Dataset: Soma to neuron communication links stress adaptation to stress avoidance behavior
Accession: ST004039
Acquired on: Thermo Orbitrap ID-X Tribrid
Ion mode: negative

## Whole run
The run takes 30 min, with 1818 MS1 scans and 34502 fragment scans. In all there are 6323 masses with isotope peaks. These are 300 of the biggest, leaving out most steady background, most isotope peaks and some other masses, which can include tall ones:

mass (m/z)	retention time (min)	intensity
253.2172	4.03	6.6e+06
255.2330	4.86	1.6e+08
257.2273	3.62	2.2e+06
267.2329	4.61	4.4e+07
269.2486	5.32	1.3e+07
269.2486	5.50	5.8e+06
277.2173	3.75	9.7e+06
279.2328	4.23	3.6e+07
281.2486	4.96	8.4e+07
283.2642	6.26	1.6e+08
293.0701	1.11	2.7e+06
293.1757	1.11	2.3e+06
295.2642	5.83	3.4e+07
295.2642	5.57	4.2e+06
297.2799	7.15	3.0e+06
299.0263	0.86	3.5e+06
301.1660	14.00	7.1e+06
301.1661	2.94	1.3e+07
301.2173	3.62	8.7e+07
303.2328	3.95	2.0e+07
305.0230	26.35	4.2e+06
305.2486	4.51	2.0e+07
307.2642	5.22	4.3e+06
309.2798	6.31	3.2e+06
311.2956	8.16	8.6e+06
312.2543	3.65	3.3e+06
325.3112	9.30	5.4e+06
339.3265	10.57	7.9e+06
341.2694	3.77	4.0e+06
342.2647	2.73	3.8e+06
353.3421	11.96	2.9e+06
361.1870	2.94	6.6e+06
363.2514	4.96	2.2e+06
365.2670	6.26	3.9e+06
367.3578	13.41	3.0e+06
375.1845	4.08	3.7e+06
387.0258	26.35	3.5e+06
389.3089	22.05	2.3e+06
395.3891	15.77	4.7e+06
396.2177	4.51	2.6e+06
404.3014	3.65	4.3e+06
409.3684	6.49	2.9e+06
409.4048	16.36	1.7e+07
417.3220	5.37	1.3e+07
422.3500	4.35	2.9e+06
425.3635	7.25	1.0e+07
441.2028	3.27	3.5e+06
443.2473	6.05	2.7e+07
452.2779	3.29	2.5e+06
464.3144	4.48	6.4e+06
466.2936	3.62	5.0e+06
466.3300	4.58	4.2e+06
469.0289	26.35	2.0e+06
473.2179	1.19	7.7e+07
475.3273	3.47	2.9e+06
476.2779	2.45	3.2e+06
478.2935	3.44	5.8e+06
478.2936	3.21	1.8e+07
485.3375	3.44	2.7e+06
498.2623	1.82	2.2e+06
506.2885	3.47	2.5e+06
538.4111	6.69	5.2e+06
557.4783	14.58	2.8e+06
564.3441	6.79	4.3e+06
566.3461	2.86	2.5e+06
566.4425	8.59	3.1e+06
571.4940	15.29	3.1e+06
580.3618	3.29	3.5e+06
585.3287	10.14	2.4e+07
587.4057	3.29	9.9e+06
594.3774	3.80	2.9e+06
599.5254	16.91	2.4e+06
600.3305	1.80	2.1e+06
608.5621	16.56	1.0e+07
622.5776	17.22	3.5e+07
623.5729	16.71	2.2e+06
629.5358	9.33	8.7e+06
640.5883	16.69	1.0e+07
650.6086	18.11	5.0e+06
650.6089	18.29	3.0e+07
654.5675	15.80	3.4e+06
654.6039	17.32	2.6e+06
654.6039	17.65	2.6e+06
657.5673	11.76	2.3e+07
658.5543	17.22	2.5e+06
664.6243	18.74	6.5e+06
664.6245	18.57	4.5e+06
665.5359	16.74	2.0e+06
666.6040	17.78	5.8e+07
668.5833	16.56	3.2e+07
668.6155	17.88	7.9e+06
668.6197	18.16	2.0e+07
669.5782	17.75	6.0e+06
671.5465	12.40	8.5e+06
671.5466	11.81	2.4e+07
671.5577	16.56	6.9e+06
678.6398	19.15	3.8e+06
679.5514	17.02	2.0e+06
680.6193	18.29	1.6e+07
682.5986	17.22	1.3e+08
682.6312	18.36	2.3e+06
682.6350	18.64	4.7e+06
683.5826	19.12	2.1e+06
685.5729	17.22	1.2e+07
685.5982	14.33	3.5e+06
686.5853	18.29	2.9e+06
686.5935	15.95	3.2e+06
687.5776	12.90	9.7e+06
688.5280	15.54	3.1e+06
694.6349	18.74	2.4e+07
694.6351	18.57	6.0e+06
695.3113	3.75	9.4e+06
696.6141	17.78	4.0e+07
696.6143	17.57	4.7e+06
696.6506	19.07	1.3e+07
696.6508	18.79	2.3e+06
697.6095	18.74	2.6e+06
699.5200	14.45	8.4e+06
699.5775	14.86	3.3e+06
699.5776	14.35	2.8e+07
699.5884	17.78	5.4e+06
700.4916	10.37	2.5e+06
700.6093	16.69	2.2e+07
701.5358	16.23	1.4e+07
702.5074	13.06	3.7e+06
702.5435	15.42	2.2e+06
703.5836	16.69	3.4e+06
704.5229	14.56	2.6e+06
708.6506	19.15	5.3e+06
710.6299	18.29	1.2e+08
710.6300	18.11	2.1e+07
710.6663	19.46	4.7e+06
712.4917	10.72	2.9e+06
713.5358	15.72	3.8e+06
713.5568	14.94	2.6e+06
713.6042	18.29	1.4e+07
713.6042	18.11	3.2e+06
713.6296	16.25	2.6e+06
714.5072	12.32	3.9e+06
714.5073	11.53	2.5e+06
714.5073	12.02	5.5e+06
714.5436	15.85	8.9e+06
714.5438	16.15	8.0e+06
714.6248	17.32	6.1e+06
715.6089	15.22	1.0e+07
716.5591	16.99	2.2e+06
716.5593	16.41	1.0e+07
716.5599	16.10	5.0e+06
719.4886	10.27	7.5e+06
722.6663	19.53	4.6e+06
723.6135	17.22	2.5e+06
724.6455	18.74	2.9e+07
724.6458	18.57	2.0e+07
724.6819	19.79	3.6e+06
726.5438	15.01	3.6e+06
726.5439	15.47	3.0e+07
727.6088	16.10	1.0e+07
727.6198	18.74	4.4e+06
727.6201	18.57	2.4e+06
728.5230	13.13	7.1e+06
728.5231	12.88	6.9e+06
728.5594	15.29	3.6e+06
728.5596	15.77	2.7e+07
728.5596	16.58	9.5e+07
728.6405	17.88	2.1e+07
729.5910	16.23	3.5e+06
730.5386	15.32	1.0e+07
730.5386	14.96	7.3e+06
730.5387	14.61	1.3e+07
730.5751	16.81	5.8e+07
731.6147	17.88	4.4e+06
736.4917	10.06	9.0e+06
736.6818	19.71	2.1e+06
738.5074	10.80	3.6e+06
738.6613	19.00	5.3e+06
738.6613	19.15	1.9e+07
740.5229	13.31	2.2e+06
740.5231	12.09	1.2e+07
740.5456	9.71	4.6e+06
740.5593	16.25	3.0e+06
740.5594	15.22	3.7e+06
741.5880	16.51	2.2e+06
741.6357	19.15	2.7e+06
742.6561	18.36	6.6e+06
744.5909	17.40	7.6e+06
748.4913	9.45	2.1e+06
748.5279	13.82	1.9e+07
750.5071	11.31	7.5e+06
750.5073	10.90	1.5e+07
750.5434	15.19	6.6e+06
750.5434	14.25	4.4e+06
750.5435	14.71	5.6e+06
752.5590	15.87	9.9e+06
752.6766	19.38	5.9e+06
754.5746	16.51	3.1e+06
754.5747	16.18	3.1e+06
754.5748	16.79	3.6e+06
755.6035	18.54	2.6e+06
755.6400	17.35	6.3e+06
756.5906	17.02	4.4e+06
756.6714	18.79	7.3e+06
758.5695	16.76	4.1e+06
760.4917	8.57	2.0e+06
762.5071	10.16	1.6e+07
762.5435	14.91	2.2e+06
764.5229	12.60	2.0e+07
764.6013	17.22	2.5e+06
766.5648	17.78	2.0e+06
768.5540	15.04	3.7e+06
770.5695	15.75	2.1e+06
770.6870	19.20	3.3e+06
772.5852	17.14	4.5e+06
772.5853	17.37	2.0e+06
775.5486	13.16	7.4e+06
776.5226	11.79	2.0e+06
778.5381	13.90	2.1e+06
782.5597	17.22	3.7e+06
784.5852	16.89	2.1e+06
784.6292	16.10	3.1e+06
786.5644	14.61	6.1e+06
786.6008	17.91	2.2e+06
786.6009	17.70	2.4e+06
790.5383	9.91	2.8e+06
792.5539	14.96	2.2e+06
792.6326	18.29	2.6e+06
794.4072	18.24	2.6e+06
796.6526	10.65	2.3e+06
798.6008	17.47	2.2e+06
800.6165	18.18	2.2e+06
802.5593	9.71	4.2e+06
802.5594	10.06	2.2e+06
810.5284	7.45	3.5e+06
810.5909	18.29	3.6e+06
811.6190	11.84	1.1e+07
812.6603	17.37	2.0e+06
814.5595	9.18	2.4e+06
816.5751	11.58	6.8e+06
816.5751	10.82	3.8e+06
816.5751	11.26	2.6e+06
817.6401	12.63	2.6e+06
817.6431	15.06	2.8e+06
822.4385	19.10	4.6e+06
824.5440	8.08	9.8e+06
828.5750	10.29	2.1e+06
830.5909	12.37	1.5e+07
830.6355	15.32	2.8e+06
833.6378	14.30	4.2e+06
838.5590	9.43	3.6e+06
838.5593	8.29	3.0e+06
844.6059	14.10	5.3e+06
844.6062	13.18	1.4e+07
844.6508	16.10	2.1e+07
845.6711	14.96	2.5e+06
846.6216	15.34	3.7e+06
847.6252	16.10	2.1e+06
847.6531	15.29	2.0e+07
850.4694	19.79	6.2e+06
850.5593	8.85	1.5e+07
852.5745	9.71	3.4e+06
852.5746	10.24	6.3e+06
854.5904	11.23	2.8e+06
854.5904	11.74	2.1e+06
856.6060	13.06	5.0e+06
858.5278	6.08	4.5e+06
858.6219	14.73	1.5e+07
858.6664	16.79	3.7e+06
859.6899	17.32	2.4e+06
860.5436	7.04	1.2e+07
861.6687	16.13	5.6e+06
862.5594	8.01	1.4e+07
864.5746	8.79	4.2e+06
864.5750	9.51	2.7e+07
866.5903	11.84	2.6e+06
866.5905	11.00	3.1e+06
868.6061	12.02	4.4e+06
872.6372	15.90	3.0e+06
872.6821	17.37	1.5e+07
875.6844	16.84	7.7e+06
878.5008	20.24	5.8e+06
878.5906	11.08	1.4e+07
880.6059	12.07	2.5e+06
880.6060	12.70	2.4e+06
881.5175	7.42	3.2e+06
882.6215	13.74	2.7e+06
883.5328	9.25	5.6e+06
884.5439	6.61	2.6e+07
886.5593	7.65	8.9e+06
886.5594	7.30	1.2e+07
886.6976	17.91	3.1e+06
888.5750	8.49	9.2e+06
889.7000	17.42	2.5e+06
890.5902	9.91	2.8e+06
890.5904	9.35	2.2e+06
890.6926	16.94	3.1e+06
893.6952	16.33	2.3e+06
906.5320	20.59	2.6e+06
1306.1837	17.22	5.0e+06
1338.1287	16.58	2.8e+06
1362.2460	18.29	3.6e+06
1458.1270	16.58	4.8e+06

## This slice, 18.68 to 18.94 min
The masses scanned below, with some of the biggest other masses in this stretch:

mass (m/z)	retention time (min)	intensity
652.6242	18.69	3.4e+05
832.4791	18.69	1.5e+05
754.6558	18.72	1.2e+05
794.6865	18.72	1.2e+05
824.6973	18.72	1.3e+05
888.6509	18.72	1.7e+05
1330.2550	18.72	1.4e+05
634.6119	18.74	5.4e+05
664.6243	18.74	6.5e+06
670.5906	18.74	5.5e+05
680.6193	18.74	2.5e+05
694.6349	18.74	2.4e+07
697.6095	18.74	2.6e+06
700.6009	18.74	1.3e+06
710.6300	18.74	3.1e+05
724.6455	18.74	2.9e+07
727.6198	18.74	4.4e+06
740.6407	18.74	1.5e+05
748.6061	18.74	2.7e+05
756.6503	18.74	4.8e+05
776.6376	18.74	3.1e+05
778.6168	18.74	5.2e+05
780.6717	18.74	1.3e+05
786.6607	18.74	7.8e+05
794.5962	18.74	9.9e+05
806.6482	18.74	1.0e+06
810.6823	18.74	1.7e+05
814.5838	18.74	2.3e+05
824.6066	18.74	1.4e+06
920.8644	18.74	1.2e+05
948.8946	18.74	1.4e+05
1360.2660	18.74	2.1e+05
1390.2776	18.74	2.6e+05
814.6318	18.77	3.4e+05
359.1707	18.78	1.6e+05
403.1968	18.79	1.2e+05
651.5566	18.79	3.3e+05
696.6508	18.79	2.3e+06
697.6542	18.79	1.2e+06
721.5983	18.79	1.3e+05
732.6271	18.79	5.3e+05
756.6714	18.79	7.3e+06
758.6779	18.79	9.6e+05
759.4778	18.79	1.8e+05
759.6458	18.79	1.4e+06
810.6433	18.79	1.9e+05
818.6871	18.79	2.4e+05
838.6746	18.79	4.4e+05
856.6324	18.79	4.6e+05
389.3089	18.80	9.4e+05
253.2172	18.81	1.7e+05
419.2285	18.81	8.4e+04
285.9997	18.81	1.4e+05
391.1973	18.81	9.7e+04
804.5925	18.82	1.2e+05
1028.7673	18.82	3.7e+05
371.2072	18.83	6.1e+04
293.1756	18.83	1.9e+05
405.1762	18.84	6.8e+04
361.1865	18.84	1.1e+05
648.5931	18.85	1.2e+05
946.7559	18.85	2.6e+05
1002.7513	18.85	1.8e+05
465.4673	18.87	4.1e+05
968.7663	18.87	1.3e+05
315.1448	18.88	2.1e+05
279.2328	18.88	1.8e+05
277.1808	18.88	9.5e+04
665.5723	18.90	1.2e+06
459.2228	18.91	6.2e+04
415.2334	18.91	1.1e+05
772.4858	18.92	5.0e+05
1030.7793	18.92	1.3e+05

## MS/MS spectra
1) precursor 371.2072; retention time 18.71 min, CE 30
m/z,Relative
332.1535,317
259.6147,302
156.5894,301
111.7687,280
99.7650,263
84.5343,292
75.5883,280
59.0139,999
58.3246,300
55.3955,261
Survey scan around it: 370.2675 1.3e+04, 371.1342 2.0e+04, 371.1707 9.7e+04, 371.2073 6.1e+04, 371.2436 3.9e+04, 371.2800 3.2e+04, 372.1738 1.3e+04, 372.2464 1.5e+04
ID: The ion is C19H31O7-. This scan alone may not settle the call. Some main peaks are unassigned, so the spectrum may be mixed. The spectrum may be mixed.

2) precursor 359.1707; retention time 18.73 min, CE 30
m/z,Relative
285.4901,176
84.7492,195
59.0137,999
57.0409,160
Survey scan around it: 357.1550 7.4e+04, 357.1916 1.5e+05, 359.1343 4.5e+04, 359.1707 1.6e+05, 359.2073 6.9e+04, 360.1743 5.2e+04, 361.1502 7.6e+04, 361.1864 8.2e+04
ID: The ion is C17H27O8-. This scan alone may not settle the call. Estimated probability 0.90.
Annotated peaks:
- 59.0137: C2H3O2-

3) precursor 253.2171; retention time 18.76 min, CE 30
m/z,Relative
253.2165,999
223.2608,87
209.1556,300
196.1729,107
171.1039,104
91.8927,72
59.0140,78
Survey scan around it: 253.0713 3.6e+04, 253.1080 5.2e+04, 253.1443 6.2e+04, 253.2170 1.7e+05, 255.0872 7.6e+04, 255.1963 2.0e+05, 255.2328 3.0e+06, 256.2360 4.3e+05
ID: The ion is C16H29O2-. This scan alone may not settle the call. Estimated probability 0.98.
Annotated peaks:
- 253.2165: C16H29O2- (precursor)
- 209.1556: C13H21O2-
- 59.0140: C2H3O2-

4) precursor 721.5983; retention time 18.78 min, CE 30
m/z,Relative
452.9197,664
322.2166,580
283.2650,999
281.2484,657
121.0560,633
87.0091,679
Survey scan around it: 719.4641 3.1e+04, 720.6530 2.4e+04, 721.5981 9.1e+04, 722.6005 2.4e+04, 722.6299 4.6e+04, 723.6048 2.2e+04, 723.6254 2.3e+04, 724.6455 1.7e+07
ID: Ion formula probably C44H81O7-.
Annotated peaks:
- 283.2650: C18H35O2-
- 281.2484: C18H33O2-
- 87.0091: C3H3O3-

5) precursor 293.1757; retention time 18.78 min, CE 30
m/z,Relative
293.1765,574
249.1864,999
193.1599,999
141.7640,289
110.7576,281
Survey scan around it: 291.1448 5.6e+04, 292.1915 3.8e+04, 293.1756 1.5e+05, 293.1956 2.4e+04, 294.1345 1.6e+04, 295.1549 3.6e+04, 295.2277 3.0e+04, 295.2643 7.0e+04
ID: Likely formula C17H26O4 ([M-H]-, ion C17H25O4-). This scan alone may not settle the call. Estimated probability 0.83.
Ranked candidates for C17H26O4 [M-H]-:
- CC(C(=O)O)C(=O)OC1(C(C)C)C2CC3CC(C2)CC1C3, p=7%
- CC(C(=O)O)C(=O)OC1(C(C)C)CC2CC1C1CCCC21, p=4%
- not listed, p=89%
Annotated peaks:
- 293.1765: C17H25O4- (precursor)
- 249.1864: C16H25O2-
- 193.1599: C13H21O-

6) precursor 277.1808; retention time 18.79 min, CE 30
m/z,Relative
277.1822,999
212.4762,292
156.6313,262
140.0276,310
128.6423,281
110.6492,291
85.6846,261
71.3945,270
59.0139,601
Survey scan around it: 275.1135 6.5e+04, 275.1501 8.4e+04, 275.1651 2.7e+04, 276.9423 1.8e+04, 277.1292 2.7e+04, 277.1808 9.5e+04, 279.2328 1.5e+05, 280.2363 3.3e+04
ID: Ion formula probably C17H25O3-. This scan alone may not settle the call.

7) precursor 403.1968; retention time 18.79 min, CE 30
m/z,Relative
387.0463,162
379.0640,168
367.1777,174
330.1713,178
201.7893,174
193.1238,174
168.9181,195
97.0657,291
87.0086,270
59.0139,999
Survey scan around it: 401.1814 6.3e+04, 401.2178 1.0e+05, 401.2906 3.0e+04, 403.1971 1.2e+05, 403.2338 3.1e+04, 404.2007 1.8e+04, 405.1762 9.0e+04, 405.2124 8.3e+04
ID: Ion formula probably C19H31O9-. Estimated probability 0.60.
Annotated peaks:
- 193.1238: C12H17O2-
- 97.0657: C6H9O-
- 87.0086: C3H3O3-
- 59.0139: C2H3O2-

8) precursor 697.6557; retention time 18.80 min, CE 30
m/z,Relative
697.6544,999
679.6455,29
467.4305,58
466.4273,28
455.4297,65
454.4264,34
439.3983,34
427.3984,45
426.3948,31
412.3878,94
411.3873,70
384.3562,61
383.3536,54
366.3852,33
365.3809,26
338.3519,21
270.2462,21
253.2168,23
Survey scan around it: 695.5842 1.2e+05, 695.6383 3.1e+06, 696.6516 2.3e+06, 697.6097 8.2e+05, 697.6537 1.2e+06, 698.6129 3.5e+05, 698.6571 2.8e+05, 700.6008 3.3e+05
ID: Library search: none. No confident formula. Losses from the precursor: H2O to 679.6455.

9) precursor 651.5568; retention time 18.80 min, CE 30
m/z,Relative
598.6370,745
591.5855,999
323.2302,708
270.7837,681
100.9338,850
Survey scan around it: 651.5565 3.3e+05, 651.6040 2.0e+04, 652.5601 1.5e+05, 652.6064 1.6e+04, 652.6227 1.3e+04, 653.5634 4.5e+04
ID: Likely inorganic or metal-containing ion. Estimated probability 0.65.

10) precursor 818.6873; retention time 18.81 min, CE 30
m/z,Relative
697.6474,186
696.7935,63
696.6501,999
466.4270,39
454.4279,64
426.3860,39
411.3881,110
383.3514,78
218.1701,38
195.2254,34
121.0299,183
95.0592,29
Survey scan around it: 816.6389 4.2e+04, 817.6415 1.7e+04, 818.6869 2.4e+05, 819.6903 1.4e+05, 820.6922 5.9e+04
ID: Ion formula probably C50H92NO7-. Estimated probability 0.64.
Annotated peaks:
- 696.6501: C43H86NO5-
- 454.4279: C28H56NO3-
- 411.3881: C29H49N-•
- 121.0299: C7H5O2-

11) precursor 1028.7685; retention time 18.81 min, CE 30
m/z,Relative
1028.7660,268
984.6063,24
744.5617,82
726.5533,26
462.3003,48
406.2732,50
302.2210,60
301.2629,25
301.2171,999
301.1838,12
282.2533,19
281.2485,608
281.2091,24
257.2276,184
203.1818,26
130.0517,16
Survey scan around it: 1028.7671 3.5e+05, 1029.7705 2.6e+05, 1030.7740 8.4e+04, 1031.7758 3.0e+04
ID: Likely formula C61H108NO9P ([M-H]-, ion C61H107NO9P-). Estimated probability 0.95. Likely class: Glycerophospholipids.
Annotated peaks:
- 1028.7660: C61H107NO9P- (precursor)
- 406.2732: C20H41NO5P-
- 301.2171: C20H29O2-
- 281.2485: C18H33O2-
- 257.2276: C19H29-

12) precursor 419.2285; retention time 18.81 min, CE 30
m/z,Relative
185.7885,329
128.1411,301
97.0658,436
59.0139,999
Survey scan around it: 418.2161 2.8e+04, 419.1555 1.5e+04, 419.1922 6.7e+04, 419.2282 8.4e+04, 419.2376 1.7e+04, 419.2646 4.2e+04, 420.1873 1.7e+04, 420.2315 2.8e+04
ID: Ion formula probably C20H35O9-. This scan alone may not settle the call. Estimated probability 0.79. The spectrum may be mixed.
Annotated peaks:
- 97.0658: C6H9O-
- 59.0139: C2H3O2-

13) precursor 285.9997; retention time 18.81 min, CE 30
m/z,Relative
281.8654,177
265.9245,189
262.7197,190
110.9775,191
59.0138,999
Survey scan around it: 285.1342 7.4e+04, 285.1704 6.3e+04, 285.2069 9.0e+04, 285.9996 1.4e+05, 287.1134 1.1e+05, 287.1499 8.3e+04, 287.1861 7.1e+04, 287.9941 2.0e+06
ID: Likely inorganic or metal-containing ion. Estimated probability 0.65. The spectrum may be mixed.

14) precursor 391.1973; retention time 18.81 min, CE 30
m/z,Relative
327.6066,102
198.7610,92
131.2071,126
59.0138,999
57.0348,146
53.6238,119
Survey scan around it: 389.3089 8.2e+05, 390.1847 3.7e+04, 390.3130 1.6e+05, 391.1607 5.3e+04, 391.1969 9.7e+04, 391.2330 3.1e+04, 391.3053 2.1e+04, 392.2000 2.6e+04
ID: The ion is C18H31O9-. This scan alone may not settle the call. Estimated probability 0.90. The spectrum may be mixed.
Annotated peaks:
- 59.0138: C2H3O2-
- 57.0348: C3H5O-

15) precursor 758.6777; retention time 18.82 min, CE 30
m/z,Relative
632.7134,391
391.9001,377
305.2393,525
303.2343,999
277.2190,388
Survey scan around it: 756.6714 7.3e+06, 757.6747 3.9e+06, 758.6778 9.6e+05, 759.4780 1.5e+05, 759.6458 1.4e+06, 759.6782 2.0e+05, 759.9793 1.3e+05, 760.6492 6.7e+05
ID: Ion formula probably C45H90NO7-. The selected precursor is its M+2 isotope peak.

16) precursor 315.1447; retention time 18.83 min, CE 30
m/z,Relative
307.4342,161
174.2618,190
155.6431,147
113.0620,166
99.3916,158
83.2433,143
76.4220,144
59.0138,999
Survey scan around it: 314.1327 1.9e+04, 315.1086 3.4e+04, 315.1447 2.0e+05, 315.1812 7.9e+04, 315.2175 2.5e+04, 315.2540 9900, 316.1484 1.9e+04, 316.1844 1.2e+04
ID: The ion is C15H23O7-. This scan alone may not settle the call.

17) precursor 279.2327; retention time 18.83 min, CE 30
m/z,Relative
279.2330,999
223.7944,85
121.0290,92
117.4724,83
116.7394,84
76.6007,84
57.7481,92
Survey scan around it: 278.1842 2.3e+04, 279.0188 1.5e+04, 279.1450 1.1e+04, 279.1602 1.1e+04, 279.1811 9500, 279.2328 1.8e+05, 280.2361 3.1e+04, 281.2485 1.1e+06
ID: The ion is C18H31O2-. This ion alone may not settle the call.

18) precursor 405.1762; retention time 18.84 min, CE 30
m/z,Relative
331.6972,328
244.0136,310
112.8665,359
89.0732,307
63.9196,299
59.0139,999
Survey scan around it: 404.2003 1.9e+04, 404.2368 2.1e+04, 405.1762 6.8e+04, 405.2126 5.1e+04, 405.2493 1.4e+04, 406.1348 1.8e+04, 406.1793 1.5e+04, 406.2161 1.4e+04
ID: Ion formula probably C18H29O10-. This scan alone may not settle the call. Some main peaks are unassigned, so the spectrum may be mixed. The spectrum may be mixed.

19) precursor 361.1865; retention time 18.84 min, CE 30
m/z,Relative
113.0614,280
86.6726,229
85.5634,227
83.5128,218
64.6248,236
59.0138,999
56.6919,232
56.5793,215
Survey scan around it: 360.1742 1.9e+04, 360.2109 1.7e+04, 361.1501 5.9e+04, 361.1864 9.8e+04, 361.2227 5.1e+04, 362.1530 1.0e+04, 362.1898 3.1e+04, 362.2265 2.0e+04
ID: The ion is C17H29O8-. Some main peaks are unassigned, so the spectrum may be mixed. The spectrum may be mixed.

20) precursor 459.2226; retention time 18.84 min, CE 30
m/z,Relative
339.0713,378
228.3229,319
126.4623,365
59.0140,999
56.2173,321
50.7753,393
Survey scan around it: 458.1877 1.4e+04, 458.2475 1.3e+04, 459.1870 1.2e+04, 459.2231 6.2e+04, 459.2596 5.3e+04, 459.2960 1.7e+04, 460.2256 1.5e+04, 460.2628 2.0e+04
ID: Ion formula probably C22H35O10-. This scan alone may not settle the call. Some main peaks are unassigned, so the spectrum may be mixed. The spectrum may be mixed.

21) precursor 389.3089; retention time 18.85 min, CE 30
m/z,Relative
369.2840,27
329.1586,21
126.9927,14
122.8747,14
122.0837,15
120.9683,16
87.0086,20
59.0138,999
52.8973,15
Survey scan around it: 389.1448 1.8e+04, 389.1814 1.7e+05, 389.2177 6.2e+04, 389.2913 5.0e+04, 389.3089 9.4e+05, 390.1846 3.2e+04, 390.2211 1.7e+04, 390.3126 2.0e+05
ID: Ion formula probably C22H45O3S-. This scan alone may not settle the call. Estimated probability 0.71.
Annotated peaks:
- 59.0138: C2H3O2-

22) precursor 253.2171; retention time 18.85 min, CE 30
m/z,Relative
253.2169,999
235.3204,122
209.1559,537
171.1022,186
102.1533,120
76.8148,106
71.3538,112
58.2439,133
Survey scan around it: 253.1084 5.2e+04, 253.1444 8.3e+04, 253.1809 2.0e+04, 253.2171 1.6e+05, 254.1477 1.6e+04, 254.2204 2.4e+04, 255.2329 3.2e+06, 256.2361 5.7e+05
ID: The ion is C16H29O2-. This scan alone may not settle the call. The spectrum may be mixed.

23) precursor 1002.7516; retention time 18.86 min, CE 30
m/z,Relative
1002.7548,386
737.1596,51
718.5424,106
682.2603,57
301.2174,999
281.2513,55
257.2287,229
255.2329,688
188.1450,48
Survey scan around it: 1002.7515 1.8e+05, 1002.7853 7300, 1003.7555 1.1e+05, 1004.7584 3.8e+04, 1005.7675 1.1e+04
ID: Likely formula C59H106NO9P ([M-H]-, ion C59H105NO9P-). Estimated probability 0.83. Likely class: Glycerophospholipids.
Ranked candidates for C59H106NO9P [M-H]-:
- CCC=CCC=CCC=CCC=CCC=CCCCC(=O)OC(COC(=O)CCCCCCCCCCCCCCC)COP(=O)(O)OCCNC(=O)CCCCCCCCCCCCCCCCC, p=20%
- CCC=CCC=CCC=CCC=CCC=CCCCC(=O)OCC(COP(=O)(O)OCCNC(=O)CCCCCCCCCCCCCCCCC)OC(=O)CCCCCCCCCCCCCCC, p=6%
- not listed, p=74%
Annotated peaks:
- 1002.7548: C59H105NO9P- (precursor)
- 301.2174: C20H29O2-
- 255.2329: C16H31O2-
- 188.1450: C13H18N-

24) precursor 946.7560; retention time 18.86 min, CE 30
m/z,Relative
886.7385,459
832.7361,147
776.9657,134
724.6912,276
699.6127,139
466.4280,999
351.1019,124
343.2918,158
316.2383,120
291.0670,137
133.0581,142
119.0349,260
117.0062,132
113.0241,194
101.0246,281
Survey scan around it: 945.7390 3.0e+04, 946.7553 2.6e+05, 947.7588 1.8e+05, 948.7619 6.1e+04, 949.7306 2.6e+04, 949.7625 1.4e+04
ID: Likely the lipid HexCer 46:0;O4 (C52H103NO10, [M+HCOO]-). Estimated probability 0.74.
Annotated peaks:
- 699.6127: C42H83O7-
- 466.4280: C29H56NO3-
- 119.0349: C4H7O4-
- 113.0241: C5H5O3-
- 101.0246: C4H5O3-

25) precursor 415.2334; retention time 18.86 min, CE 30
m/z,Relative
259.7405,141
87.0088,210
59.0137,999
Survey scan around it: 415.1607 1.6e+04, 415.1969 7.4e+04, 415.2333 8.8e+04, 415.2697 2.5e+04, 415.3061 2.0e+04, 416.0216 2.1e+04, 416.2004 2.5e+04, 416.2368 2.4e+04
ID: The ion is C21H35O8-. Estimated probability 0.93. The spectrum may be mixed.
Annotated peaks:
- 87.0088: C3H3O3-
- 59.0137: C2H3O2-

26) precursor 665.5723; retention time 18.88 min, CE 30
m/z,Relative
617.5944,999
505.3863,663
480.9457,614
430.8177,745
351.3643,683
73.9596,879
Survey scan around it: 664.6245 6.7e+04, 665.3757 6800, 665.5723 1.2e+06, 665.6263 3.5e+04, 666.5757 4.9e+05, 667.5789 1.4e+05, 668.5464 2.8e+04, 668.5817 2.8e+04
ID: Likely inorganic or metal-containing ion. Estimated probability 0.65.

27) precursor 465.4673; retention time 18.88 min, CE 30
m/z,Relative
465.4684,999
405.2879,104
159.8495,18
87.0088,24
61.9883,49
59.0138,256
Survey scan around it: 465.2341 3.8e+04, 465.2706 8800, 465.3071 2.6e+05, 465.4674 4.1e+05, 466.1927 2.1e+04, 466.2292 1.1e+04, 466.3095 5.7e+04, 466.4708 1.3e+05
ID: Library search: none. No confident formula.

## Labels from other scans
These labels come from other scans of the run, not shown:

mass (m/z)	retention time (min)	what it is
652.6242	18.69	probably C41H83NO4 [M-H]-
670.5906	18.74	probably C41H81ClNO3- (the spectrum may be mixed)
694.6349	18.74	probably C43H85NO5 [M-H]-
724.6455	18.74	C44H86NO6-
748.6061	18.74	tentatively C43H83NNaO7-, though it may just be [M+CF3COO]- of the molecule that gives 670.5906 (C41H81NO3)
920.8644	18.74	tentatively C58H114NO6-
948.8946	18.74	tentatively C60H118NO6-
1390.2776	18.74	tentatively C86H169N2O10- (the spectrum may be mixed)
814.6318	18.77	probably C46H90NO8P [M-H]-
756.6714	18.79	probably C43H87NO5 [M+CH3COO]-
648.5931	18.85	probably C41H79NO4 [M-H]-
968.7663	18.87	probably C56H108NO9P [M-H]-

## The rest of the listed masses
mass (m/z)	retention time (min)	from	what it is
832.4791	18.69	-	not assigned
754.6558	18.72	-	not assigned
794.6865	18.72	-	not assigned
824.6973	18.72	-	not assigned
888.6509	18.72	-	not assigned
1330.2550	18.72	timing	probably [2M-H]- of the molecule that gives 724.6455 (C42H83NO4)
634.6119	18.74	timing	probably [M-H]- of the molecule that gives 670.5906 (C41H81NO3)
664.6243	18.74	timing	probably [M-H]- of the molecule that gives 724.6455 (C42H83NO4)
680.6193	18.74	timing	probably [M+HCOO]- of the molecule that gives 670.5906 (C41H81NO3)
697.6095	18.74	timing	probably [M+NO3]- of the molecule that gives 670.5906 (C41H81NO3)
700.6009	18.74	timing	probably [M+Cl]- of the molecule that gives 724.6455 (C42H83NO4)
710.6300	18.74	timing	probably [M+HCOO]- of the molecule that gives 724.6455 (C42H83NO4)
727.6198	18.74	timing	probably [M+NO3]- of the molecule that gives 724.6455 (C42H83NO4)
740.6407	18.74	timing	probably [M+HCOO]- of the molecule that gives 694.6349 (C43H85NO5)
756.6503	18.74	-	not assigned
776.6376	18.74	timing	probably [M-H+CH3COONa]- of the molecule that gives 694.6349 (C43H85NO5)
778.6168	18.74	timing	probably [M+CF3COO]- of the molecule that gives 724.6455 (C42H83NO4)
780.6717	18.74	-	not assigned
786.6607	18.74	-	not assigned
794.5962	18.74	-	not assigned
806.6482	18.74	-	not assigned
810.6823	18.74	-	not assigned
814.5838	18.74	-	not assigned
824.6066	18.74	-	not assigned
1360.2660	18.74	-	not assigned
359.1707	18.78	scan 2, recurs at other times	probably C17H27O8- (perhaps background, or a peak's tail)
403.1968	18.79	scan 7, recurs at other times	tentatively C19H31O9- (perhaps background, or a peak's tail)
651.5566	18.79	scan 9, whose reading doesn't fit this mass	not assigned
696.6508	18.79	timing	probably [M-H]- of the molecule that gives 756.6714 (C43H87NO5)
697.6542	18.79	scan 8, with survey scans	probably an isotope peak of 696.6508
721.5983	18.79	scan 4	tentatively C44H81O7-
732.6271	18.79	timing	probably [M+Cl]- of the molecule that gives 756.6714 (C43H87NO5)
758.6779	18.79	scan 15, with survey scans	probably an isotope peak of 756.6714
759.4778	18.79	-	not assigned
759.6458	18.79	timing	probably [M+NO3]- of the molecule that gives 756.6714 (C43H87NO5)
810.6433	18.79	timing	probably [M+CF3COO]- of the molecule that gives 756.6714 (C43H87NO5)
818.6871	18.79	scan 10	tentatively C50H92NO7-
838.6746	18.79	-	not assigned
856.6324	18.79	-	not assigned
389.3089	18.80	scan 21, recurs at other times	tentatively C22H45O3S- (perhaps background, or a peak's tail)
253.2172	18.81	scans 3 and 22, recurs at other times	probably C16H29O2- (perhaps background, or a peak's tail)
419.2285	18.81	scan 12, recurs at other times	tentatively C20H35O9- (the spectrum may be mixed) (perhaps background, or a peak's tail)
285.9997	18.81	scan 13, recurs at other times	probably an inorganic or metal-containing ion (perhaps background, or a peak's tail)
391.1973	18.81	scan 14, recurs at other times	probably C18H31O9- (the spectrum may be mixed) (perhaps background, or a peak's tail)
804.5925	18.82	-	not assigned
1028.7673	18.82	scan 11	probably C61H108NO9P [M-H]-
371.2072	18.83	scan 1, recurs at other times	probably C19H31O7- (the spectrum may be mixed) (perhaps background, or a peak's tail)
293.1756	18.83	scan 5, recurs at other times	probably C17H26O4 [M-H]- (perhaps background, or a peak's tail)
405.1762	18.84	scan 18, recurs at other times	tentatively C18H29O10- (the spectrum may be mixed) (perhaps background, or a peak's tail)
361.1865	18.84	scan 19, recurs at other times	probably C17H29O8- (the spectrum may be mixed) (perhaps background, or a peak's tail)
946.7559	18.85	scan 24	likely HexCer 46:0;O4, C52H103NO10 [M+HCOO]-
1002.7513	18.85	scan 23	probably C59H106NO9P [M-H]-
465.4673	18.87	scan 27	not assigned
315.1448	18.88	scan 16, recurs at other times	probably C15H23O7- (perhaps background, or a peak's tail)
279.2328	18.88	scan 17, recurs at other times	probably C18H31O2- (perhaps background, or a peak's tail)
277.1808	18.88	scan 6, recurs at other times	tentatively C17H25O3- (perhaps background, or a peak's tail)
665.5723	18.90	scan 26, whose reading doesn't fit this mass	not assigned
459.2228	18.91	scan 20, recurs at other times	tentatively C22H35O10- (the spectrum may be mixed) (perhaps background, or a peak's tail)
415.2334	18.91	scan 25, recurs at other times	C21H35O8- (the spectrum may be mixed) (perhaps background, or a peak's tail)
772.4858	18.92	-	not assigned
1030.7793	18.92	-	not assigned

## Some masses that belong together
- At 18.74 min, 3 masses probably come from one molecule, C43H85NO5: 694.6349 [M-H]-, 740.6407 [M+HCOO]- and 776.6376 [M-H+CH3COONa]-.
- At 18.74 min, 7 masses probably come from one molecule, C42H83NO4: 724.6455 [M+CH3COO]-, 664.6243 [M-H]-, 710.6300 [M+HCOO]-, 700.6009 [M+Cl]-, 727.6198 [M+NO3]-, 778.6168 [M+CF3COO]- and 1330.2550 [2M-H]-.
- At 18.74 min, 4 masses probably come from one molecule, C41H81NO3: 670.5906 [M+Cl]-, 634.6119 [M-H]-, 680.6193 [M+HCOO]- and 697.6095 [M+NO3]-.
- At 18.79 min, 5 masses probably come from one molecule, C43H87NO5: 756.6714 [M+CH3COO]-, 696.6508 [M-H]-, 732.6271 [M+Cl]-, 759.6458 [M+NO3]- and 810.6433 [M+CF3COO]-.